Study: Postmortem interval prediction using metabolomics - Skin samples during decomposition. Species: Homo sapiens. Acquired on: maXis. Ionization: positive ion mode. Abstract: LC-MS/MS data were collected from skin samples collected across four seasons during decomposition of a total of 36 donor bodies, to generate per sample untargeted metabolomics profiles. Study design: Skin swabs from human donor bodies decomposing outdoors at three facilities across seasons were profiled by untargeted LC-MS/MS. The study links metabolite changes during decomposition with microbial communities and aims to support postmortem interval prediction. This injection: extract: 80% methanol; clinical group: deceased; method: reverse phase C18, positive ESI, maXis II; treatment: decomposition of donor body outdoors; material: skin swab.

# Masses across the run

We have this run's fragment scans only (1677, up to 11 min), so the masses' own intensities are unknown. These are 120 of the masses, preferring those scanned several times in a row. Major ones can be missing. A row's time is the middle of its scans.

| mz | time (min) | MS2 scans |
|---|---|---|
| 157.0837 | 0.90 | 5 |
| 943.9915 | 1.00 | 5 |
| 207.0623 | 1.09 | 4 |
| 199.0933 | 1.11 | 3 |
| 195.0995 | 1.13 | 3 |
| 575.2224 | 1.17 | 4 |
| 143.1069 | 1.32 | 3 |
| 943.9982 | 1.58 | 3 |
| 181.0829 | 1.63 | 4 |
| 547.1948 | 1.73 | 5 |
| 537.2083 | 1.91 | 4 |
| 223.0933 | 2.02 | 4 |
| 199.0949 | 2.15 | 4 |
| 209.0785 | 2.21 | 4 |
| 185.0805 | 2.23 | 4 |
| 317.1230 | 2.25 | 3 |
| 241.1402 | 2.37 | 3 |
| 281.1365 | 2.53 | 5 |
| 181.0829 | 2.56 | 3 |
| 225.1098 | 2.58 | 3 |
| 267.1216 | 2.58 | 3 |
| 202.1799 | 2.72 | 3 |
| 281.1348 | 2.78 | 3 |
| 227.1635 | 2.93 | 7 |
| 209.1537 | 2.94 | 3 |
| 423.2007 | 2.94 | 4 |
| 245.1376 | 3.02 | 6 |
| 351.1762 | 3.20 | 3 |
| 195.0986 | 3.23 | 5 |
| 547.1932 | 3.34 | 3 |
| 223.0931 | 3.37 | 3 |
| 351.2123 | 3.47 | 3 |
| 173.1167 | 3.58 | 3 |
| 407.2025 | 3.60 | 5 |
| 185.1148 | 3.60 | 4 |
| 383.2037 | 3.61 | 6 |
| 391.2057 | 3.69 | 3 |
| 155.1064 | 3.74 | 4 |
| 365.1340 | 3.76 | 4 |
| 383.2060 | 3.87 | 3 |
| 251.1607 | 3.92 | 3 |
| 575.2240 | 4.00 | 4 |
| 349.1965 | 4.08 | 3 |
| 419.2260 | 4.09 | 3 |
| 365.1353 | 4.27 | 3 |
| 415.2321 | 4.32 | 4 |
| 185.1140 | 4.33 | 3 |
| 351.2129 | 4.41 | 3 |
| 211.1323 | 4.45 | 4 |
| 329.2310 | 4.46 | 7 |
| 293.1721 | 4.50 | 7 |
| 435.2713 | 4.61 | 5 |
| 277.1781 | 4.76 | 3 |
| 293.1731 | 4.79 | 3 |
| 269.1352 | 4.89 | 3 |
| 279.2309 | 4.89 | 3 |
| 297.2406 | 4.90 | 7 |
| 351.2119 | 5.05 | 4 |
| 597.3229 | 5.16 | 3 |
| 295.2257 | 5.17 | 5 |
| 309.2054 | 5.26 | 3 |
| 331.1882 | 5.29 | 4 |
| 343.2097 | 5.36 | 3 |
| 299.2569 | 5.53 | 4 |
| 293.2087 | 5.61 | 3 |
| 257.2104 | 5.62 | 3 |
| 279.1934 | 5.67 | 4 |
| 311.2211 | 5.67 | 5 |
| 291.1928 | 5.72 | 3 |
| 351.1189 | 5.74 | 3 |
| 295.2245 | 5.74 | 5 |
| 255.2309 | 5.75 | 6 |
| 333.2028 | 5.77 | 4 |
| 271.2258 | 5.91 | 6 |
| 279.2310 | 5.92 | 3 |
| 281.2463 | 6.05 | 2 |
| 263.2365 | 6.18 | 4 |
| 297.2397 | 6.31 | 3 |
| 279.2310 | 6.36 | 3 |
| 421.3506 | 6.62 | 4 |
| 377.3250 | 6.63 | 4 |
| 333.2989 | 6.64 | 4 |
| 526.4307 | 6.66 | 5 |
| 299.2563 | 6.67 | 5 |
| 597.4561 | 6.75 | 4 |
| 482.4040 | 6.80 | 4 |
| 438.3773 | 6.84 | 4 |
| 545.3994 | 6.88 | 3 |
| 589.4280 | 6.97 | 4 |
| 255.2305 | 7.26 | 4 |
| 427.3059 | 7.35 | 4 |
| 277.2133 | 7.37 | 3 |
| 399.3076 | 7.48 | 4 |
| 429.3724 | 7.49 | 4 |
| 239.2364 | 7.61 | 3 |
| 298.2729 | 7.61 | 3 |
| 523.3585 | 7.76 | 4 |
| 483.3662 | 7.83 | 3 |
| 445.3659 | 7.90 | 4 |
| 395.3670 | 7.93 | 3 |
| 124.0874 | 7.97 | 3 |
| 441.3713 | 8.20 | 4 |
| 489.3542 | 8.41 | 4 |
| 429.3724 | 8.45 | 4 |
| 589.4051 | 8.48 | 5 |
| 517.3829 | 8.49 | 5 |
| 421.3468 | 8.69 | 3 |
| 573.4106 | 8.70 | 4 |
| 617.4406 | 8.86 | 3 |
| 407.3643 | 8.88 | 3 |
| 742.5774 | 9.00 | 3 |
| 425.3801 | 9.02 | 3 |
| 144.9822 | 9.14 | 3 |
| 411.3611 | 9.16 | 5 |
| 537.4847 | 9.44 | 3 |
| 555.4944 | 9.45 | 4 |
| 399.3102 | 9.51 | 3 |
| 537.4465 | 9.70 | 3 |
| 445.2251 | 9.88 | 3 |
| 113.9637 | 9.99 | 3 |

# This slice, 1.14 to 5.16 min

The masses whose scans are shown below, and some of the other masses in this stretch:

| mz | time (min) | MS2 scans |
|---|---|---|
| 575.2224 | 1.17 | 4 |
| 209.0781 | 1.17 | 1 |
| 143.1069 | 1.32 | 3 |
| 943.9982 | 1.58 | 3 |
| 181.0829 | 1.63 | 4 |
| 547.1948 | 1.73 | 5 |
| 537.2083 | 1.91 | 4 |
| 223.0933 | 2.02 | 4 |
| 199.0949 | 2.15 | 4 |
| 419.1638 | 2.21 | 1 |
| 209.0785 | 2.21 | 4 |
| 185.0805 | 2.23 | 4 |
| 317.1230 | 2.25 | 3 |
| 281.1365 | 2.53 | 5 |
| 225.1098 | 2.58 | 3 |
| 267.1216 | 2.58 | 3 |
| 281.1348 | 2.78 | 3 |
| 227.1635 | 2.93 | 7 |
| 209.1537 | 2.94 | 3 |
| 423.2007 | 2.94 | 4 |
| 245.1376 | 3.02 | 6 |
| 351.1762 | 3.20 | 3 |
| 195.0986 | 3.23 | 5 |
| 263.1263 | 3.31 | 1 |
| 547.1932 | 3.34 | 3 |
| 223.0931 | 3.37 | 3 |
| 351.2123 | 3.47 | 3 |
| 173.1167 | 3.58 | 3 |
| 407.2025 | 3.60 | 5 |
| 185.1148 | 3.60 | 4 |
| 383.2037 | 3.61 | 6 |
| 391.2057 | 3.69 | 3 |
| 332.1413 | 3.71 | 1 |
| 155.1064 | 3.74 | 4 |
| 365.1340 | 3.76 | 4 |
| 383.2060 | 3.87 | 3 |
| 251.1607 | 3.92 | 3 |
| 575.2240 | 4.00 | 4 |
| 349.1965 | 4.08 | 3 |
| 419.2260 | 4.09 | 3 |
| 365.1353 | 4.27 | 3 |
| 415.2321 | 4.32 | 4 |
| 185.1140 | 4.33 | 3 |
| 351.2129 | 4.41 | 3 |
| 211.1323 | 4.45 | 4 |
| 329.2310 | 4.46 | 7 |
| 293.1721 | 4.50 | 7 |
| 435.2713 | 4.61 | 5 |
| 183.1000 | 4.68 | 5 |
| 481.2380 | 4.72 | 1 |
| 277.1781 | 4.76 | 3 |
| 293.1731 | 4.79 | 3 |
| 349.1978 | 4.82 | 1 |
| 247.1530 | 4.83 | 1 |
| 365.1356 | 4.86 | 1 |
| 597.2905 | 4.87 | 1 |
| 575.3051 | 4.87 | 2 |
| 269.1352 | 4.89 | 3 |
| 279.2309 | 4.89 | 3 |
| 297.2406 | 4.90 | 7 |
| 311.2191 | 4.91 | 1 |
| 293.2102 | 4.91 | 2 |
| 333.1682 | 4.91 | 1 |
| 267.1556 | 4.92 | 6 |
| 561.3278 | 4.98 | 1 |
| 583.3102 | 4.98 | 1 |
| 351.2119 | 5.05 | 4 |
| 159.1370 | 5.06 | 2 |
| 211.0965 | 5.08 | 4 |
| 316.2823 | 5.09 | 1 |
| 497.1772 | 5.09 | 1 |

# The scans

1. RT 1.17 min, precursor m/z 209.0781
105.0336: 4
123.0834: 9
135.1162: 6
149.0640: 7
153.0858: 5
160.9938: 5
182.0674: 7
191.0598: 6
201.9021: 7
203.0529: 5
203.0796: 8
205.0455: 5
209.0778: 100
Tentative composition C9H14NaO4+. This ion alone may not settle the call.

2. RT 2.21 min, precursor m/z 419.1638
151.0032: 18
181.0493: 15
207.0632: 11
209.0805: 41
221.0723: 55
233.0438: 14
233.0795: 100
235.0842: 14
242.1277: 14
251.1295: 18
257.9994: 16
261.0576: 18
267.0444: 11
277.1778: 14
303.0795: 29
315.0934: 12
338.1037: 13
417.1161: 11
Candidate ion formulas, none certain: C21H27N2O5S+ 0.09. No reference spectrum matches.

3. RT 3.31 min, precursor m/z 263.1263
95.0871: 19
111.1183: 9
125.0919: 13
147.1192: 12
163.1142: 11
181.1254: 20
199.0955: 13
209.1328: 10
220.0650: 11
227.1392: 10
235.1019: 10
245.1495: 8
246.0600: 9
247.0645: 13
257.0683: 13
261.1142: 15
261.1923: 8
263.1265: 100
Tentative composition C13H20NaO4+. This ion alone may not settle the call.

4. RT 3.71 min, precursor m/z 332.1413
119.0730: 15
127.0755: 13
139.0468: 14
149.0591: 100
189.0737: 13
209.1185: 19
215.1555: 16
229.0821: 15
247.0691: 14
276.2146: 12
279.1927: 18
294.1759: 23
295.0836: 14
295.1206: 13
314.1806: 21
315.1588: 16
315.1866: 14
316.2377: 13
Candidate ion formulas, none certain: C17H22N3O2S+ 0.21. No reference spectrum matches.

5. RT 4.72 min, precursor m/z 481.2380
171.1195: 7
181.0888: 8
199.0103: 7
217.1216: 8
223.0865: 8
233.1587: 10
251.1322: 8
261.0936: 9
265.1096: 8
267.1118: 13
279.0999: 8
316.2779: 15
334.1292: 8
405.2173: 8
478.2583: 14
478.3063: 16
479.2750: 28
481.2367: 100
No confident formula. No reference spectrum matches.

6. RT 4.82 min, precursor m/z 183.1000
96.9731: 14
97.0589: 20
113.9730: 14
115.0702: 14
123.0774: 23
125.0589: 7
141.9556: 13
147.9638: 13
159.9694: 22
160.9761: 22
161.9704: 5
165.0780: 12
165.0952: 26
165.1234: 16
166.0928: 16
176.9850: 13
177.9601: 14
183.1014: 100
Tentative composition C10H15O3+. A better scan would help confirm this. Some main peaks are unassigned, so the spectrum may be mixed.

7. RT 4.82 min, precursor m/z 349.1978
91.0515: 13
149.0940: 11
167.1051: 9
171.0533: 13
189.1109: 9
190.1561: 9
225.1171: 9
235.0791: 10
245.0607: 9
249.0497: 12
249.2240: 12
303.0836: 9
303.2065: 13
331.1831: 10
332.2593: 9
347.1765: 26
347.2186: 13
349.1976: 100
Tentative composition C18H30NaO5+. This ion alone may not settle the call.

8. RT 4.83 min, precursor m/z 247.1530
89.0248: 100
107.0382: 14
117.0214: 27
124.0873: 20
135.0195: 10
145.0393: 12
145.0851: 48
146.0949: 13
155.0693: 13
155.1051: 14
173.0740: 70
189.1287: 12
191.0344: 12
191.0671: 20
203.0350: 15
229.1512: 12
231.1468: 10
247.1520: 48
Ion formula C12H23O5+; adduct and structure open. A better scan would help confirm this.

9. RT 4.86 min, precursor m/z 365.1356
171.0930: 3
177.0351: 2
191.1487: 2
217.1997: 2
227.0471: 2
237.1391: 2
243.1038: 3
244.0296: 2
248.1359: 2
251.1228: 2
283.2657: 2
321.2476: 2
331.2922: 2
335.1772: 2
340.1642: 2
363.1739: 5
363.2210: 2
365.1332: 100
Ion formula C20H22NaO5+; adduct and structure open. This ion alone may not settle the call.

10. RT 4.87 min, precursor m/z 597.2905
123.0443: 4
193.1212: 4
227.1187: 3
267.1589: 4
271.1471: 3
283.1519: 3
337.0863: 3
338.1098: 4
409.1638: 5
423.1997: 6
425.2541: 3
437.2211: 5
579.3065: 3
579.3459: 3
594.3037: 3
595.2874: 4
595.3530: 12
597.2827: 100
Ion formula C28H46NaO12+; adduct and structure open. This ion alone may not settle the call.

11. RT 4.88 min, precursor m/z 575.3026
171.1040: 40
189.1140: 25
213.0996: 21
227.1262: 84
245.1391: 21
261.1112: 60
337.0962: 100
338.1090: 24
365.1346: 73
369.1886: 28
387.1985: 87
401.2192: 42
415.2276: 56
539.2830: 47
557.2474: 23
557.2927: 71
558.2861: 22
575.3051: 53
Ion formula C28H47O12+; adduct and structure open. A better scan would help confirm this.

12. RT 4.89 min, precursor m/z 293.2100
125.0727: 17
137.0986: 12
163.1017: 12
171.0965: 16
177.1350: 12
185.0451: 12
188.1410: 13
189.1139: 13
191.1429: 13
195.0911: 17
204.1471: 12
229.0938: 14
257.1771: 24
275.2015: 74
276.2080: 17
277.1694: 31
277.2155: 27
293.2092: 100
Tentative composition C18H29O3+.

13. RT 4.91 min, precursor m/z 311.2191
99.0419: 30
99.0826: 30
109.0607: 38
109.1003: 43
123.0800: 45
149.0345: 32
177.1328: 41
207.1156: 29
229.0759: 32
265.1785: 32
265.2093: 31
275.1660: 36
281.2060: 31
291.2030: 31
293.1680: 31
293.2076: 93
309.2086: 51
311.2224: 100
Tentative composition C18H31O4+. A better scan would help confirm this.

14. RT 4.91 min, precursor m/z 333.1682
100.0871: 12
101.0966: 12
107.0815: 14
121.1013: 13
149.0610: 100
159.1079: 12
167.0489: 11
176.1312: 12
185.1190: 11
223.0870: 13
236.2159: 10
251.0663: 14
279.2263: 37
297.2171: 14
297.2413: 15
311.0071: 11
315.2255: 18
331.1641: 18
Tentative composition C17H26NaO5+. This ion alone may not settle the call.

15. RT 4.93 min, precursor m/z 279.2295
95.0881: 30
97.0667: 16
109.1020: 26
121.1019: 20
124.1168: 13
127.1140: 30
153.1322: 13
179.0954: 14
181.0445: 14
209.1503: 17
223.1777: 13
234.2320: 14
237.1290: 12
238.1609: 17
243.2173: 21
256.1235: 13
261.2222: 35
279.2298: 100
Tentative composition C18H31O2+.

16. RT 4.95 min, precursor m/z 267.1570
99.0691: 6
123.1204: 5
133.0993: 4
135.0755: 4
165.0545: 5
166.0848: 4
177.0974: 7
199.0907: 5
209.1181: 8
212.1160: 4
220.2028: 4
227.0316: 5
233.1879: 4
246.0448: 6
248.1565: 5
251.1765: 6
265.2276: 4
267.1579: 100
Tentative composition C15H23O4+. A better scan would help confirm this.

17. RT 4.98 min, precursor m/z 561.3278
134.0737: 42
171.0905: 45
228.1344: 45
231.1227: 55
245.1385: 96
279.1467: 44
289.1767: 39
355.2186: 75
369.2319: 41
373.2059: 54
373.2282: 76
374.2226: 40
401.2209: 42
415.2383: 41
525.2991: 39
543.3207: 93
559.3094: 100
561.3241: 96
Precursor loses H2O to 543.3207. Candidate ion formulas, none certain: C29H45N4O7+ 0.23. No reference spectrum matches.

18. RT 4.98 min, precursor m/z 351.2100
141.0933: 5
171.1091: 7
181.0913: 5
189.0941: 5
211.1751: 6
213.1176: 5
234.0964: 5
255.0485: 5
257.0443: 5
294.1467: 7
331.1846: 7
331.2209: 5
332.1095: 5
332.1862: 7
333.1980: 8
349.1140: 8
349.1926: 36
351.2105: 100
Tentative composition C18H32NaO5+. This ion alone may not settle the call.

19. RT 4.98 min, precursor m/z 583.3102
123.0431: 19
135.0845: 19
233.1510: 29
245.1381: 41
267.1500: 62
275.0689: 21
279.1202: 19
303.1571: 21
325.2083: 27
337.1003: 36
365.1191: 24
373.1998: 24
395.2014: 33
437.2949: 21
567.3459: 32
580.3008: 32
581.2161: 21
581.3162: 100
Tentative composition C28H48NaO11+. This ion alone may not settle the call. Confidence 0.86.
Assigned peaks: 233.1510: C13H22NaO2+; 365.1191: C16H22NaO8+; 373.1998: C20H30NaO5+; 395.2014: C19H32NaO7+; 437.2949: C25H41O6+

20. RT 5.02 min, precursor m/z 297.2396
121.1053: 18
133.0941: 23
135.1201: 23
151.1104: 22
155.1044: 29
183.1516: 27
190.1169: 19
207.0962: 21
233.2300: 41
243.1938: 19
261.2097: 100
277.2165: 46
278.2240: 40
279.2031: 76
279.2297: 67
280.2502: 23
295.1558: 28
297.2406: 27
Tentative composition C18H33O3+. A better scan would help confirm this. Some main peaks are unassigned, so the spectrum may be mixed.

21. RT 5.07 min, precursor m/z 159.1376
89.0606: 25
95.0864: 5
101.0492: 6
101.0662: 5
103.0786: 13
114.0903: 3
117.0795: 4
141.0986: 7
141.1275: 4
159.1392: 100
Ion C9H19O2+, likely [M+H]+ of C9H18O2; structure open.

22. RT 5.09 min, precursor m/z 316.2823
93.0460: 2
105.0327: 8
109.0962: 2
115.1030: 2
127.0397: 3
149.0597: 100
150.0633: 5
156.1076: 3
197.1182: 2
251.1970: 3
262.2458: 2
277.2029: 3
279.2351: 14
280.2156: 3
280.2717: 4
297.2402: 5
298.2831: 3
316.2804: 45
Tentative composition C18H38NO3+. A better scan would help confirm this.

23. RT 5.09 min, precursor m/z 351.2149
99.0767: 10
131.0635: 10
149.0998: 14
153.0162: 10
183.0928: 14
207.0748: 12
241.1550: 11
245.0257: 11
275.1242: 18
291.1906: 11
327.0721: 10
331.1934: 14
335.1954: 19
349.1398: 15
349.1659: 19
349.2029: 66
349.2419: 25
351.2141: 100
Tentative composition C20H31O5+. A better scan would help confirm this.

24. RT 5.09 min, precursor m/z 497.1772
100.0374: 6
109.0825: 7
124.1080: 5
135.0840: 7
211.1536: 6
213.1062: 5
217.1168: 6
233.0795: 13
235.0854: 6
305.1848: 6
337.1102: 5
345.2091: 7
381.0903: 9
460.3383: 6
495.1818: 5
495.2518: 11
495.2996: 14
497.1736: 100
Ion formula C25H30NaO9+; adduct and structure open. A better scan would help confirm this.

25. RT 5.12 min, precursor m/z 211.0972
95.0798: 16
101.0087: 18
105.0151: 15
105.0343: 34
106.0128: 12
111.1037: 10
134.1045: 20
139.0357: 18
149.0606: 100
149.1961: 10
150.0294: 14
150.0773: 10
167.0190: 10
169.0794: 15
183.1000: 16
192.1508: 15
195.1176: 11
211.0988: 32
Ion formula C11H15O4+; adduct and structure open. A better scan would help confirm this.

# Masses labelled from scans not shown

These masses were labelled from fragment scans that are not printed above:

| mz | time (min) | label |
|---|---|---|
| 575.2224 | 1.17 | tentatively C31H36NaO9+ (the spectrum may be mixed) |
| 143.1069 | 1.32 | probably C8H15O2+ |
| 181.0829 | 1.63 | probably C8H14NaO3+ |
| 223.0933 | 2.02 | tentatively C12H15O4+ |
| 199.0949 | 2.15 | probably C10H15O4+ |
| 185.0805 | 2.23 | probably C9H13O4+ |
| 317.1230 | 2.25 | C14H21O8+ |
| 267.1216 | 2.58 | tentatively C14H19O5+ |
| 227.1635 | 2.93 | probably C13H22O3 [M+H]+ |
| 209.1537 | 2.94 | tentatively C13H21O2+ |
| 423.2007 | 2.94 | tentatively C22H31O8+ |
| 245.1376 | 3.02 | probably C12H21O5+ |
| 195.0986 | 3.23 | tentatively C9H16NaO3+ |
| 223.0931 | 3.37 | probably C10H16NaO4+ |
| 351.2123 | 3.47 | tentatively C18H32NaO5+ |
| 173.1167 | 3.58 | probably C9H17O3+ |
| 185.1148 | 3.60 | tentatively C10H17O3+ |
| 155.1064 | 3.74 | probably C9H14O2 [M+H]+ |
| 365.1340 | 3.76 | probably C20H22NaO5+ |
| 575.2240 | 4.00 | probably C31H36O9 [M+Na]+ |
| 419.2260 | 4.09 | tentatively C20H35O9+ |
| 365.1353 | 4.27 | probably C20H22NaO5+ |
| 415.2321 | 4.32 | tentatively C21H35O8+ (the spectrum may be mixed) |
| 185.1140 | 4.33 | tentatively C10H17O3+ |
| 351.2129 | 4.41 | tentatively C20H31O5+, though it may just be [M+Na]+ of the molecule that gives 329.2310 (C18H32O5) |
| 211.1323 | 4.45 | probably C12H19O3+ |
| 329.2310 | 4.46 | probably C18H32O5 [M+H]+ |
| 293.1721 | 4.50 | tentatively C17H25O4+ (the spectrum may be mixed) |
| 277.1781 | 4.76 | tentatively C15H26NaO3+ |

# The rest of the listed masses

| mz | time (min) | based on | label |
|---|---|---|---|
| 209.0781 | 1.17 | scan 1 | tentatively C9H14NaO4+ |
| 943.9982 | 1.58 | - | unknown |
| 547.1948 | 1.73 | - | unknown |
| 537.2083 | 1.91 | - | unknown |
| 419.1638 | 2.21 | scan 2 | unknown |
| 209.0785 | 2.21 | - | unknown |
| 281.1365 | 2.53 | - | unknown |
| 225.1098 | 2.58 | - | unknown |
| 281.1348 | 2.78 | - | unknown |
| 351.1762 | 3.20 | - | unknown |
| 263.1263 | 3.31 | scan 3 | tentatively C13H20NaO4+ |
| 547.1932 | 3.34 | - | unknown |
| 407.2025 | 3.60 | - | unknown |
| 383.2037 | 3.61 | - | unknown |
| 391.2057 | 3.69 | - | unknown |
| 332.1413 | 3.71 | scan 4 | unknown |
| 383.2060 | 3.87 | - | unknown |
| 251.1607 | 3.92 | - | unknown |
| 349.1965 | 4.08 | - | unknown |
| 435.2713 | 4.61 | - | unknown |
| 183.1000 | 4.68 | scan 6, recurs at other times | tentatively C10H15O3+ (the spectrum may be mixed) (perhaps background, or a peak's tail) |
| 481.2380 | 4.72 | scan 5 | unknown |
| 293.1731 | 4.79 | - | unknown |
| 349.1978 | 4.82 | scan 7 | tentatively C18H30NaO5+ |
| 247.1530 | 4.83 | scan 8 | probably C12H23O5+ |
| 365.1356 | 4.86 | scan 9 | probably C20H22NaO5+ |
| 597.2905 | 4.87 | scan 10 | probably C28H46NaO12+ |
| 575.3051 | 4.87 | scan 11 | probably C28H47O12+ |
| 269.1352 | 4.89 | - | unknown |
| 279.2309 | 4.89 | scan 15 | tentatively C18H31O2+ |
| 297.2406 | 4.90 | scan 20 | tentatively C18H33O3+ (the spectrum may be mixed) |
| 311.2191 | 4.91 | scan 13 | tentatively C18H31O4+ |
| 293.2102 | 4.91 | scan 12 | tentatively C18H29O3+ |
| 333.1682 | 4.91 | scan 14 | tentatively C17H26NaO5+ |
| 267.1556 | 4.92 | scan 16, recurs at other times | tentatively C15H23O4+ (perhaps background, or a peak's tail) |
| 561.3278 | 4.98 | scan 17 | unknown |
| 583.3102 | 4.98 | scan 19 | tentatively C28H48NaO11+ |
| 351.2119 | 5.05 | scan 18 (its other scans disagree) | tentatively C18H32NaO5+ |
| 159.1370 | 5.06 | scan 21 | probably C9H18O2 [M+H]+ |
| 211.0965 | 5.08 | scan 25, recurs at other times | probably C11H15O4+ (perhaps background, or a peak's tail) |
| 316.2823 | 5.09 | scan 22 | tentatively C18H38NO3+ |
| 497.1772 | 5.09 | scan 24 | probably C25H30NaO9+ |